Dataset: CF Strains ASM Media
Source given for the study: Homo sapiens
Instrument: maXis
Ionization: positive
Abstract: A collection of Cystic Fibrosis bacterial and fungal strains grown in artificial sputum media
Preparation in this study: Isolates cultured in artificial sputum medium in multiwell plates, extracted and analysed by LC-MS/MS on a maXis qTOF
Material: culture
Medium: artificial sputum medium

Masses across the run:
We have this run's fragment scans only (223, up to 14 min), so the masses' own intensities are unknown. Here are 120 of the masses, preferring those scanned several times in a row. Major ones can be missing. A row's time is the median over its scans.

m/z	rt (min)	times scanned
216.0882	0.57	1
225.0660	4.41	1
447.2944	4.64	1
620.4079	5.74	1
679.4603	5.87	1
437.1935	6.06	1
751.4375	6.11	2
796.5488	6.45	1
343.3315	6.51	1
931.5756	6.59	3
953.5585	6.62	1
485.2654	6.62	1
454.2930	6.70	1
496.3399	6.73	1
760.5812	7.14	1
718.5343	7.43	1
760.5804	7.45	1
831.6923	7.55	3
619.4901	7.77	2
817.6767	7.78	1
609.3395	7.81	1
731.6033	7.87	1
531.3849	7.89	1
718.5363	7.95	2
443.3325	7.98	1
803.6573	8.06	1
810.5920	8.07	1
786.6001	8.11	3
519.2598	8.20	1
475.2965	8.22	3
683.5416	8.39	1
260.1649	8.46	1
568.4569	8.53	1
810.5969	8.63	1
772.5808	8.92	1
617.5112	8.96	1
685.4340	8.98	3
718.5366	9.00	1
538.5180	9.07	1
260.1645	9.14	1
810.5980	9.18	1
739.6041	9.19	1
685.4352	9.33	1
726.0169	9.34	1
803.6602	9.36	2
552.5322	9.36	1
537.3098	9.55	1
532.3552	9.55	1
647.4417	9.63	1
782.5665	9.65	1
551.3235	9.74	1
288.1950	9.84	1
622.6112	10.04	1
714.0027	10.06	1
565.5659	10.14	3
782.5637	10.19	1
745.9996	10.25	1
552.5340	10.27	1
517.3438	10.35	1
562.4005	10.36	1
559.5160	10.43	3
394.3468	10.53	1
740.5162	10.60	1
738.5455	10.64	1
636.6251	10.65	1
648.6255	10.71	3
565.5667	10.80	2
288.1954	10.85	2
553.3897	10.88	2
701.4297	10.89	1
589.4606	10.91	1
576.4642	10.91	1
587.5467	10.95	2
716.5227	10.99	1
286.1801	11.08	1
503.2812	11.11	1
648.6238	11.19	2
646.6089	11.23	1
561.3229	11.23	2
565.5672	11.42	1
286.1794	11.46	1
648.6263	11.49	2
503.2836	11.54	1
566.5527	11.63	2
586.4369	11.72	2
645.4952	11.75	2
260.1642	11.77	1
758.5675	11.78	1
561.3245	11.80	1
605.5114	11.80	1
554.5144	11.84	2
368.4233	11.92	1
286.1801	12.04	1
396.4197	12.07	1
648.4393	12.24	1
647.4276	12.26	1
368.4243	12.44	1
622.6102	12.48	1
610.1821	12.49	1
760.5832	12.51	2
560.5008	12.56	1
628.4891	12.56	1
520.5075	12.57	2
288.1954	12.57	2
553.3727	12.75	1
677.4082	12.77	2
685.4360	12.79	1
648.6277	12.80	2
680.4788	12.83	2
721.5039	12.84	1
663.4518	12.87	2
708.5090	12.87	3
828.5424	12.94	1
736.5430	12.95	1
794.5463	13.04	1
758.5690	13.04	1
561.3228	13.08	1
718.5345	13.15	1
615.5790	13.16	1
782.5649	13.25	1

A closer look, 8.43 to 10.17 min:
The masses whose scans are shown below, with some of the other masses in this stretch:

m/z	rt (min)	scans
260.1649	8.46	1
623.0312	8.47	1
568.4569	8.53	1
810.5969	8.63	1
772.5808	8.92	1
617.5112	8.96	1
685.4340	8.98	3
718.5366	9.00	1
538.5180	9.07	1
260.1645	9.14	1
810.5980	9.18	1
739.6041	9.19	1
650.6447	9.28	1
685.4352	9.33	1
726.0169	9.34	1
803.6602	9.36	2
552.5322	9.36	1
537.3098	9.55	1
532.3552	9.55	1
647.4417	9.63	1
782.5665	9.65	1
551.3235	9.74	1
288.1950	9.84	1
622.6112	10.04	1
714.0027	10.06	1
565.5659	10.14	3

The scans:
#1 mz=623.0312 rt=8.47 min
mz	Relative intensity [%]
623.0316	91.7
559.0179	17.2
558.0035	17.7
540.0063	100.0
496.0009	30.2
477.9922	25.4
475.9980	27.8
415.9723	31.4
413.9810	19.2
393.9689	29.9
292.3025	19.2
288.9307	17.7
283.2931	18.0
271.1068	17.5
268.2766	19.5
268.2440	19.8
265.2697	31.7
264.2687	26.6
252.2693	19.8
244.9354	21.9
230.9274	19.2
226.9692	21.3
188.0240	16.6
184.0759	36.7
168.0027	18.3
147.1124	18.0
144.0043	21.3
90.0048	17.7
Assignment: Precursor loses CH2O2 + H2O to 559.0179. Fragments with one fitting formula: 147.1124 C6H15N2O2+. Formula: undetermined. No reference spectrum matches.

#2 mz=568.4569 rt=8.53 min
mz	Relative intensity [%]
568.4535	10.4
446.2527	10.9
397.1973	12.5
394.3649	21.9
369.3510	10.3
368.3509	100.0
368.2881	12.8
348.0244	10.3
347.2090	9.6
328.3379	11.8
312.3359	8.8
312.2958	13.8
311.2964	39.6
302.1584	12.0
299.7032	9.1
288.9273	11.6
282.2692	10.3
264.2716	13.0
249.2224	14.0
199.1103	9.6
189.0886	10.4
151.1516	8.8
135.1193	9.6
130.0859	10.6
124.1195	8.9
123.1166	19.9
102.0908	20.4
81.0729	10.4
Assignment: Peaks explained: 394.3649 C25H48NO2+, 368.3509 C23H46NO2+, 311.2964 C20H39O2+. Ion formula probably C33H62NO6+. Confidence 0.57.

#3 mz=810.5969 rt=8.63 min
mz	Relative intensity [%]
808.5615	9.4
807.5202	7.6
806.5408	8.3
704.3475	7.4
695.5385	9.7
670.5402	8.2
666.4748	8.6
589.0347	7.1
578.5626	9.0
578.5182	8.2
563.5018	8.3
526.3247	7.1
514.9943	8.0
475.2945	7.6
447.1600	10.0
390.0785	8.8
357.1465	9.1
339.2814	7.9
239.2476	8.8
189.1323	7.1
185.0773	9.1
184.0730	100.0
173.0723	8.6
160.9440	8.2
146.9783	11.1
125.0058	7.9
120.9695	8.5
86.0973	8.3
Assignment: Likely the lipid PC 38:4 (C46H84NO8P, [M+H]+). Confidence 0.74.

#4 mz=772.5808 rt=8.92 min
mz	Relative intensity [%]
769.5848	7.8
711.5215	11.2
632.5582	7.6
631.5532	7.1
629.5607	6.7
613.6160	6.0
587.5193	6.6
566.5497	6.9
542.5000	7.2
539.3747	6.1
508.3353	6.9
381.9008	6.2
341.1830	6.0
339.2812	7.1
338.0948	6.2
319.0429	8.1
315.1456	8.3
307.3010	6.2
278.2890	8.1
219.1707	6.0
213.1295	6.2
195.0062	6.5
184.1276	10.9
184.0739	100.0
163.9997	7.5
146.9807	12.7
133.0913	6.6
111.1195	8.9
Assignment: Fragment formulas: 629.5607 C38H78O4P+, 566.5497 C36H72NO3+, 184.0739 C5H15NO4P+. Ion formula probably C43H83NO8P+.

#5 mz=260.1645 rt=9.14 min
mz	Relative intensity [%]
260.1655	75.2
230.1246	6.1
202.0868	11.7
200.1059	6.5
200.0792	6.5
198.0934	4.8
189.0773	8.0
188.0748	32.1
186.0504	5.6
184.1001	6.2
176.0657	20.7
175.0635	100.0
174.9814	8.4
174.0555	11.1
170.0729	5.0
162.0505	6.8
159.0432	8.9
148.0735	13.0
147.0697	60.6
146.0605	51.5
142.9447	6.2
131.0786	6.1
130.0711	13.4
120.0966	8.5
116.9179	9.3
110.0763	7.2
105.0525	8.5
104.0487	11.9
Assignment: Ion C16H22NO2+, likely [M+H]+ of C16H21NO2; structure open. This scan alone may not settle the call. Confidence 0.87.
Candidates for C16H21NO2 [M+H]+, with the chance of each:
- 2-heptyl-3-hydroxy-4(1H)-Quinolone, CCCCCCCc1nc2ccccc2c(O)c1O, p=16%
- something else, p=84%

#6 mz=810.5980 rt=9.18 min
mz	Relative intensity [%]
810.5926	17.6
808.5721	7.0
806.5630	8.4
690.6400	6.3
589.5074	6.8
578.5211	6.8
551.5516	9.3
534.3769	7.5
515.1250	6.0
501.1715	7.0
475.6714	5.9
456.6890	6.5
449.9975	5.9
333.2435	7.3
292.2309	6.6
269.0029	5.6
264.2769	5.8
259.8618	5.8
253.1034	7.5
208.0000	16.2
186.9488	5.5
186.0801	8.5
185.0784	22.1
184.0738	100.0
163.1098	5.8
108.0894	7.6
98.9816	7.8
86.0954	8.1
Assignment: Likely the lipid PC 38:4 (C46H84NO8P, [M+H]+). Confidence 0.75.

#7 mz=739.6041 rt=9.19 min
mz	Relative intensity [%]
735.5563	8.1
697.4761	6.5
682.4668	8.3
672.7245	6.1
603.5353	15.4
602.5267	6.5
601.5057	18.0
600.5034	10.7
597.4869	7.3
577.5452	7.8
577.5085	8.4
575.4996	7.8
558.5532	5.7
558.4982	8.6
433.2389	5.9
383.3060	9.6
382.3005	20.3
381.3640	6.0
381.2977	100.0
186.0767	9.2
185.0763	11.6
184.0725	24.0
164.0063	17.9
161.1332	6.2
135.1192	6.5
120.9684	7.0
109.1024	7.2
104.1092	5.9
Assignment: Ion formula C42H84NaO8+; adduct and structure open. This scan alone may not settle the call. Confidence 0.93.

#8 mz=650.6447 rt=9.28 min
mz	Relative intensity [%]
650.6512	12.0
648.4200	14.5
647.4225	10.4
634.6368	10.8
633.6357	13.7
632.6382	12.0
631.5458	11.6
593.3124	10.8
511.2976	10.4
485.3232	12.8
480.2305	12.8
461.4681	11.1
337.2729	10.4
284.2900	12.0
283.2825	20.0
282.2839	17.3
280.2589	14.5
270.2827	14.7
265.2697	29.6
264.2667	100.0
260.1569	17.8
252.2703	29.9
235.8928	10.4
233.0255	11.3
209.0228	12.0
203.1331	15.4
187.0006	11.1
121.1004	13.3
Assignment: Likely the lipid Cer 42:1;O2 (C42H83NO3, [M+H]+). Some main peaks are unassigned, so the spectrum may be mixed.

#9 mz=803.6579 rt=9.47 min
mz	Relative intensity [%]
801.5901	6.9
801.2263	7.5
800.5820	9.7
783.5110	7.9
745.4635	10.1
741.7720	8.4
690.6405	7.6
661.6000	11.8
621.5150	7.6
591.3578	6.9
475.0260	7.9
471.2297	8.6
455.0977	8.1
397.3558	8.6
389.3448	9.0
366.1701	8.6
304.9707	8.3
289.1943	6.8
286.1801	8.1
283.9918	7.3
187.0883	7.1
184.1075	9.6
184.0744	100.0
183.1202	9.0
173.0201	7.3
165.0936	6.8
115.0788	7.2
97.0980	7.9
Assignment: Ion formula C45H92N2O7P+; adduct and structure open. This scan alone may not settle the call. Confidence 0.91.

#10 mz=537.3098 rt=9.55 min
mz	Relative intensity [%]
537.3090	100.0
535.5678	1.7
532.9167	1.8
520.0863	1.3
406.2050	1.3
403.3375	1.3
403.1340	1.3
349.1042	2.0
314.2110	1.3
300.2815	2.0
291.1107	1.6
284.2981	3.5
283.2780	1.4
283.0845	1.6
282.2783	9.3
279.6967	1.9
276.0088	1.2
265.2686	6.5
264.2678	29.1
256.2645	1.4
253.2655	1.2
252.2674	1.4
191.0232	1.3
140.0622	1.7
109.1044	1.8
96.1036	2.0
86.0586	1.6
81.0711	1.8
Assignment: Ion formula probably C33H42N2NaO3+. This ion alone may not settle the call. Confidence 0.71.

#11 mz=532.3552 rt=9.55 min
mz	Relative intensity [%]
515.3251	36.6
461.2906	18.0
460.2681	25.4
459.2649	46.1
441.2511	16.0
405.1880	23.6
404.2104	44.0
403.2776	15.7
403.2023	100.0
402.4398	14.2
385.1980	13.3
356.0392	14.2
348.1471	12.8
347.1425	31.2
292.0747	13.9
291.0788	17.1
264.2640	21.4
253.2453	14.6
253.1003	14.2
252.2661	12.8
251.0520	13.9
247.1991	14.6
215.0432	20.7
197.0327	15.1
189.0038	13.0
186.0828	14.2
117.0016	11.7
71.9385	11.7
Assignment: Ion formula probably C33H46N3O3+. This scan alone may not settle the call.

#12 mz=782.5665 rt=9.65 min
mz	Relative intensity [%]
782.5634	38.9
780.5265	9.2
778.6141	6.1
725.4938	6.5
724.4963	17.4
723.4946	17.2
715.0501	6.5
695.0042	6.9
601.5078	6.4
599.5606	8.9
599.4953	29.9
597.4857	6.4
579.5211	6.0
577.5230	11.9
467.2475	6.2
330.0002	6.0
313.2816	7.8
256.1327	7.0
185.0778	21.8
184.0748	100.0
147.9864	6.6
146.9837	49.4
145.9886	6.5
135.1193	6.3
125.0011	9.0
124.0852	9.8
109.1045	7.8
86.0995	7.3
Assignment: Precursor loses C3H9N to 723.4946. Ion formula probably C42H82NNaO8P+. Confidence 0.90. Likely class: Glycerophospholipids.

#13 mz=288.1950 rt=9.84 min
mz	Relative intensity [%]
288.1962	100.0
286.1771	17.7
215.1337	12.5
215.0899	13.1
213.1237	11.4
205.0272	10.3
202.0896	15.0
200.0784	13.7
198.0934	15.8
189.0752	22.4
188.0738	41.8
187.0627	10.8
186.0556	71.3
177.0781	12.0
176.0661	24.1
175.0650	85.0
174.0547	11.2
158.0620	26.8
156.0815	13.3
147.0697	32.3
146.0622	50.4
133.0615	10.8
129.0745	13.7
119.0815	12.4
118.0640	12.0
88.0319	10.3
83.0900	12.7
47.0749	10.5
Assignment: Assigned ions: 174.0547 C10H8NO2+, 156.0815 C11H10N+, 118.0640 C8H8N+. Ion formula probably C18H26NO2+. Some main peaks are unassigned, so the spectrum may be mixed.

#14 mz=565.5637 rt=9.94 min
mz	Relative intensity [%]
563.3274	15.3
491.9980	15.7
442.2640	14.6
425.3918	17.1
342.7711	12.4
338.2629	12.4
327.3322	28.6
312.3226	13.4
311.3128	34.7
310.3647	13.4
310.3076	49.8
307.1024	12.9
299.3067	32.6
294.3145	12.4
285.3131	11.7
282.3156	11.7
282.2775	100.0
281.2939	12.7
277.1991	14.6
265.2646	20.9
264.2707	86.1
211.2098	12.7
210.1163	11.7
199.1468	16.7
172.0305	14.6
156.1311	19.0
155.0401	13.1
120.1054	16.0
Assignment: Ion formula probably C36H73N2O2+. This scan alone may not settle the call. Some main peaks are unassigned, so the spectrum may be mixed.

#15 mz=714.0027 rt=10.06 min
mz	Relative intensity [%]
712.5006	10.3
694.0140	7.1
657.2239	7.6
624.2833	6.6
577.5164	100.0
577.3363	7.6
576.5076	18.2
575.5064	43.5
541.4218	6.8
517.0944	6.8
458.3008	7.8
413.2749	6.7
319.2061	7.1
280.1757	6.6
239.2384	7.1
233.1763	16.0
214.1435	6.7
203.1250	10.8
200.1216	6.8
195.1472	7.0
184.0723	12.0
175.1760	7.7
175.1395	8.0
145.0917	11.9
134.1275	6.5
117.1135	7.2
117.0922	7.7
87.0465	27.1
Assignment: Fragments with one fitting formula: 134.1275 C5H16N3O+, 117.1135 C4H13N4+, 117.0922 C6H13O2+. Formula: undetermined. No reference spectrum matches.

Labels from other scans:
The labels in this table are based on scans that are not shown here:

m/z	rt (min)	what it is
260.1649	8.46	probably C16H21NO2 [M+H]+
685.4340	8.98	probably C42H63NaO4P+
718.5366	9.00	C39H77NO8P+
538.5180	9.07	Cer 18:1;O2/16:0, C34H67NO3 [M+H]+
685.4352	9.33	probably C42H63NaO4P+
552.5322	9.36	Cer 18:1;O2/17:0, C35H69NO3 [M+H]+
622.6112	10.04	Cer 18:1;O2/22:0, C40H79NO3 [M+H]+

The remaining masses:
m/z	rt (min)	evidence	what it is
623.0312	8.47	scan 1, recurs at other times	unlabelled (perhaps background, or a peak's tail)
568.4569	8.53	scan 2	tentatively C33H62NO6+
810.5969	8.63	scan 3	likely PC 38:4, C46H84NO8P [M+H]+
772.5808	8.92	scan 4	tentatively C43H83NO8P+
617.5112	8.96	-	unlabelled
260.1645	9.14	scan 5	probably C16H21NO2 [M+H]+
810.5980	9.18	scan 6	likely PC 38:4, C46H84NO8P [M+H]+
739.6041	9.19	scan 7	probably C42H84NaO8+
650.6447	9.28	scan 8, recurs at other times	likely Cer 42:1;O2, C42H83NO3 [M+H]+ (the spectrum may be mixed) (perhaps background, or a peak's tail)
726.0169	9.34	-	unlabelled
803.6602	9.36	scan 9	probably C45H92N2O7P+
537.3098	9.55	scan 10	tentatively C33H42N2NaO3+
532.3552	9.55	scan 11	tentatively C33H46N3O3+
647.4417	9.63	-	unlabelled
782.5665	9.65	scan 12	tentatively C42H82NNaO8P+
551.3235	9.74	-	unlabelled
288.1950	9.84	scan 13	tentatively C18H26NO2+ (the spectrum may be mixed)
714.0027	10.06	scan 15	unlabelled
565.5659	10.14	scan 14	tentatively C36H73N2O2+ (the spectrum may be mixed)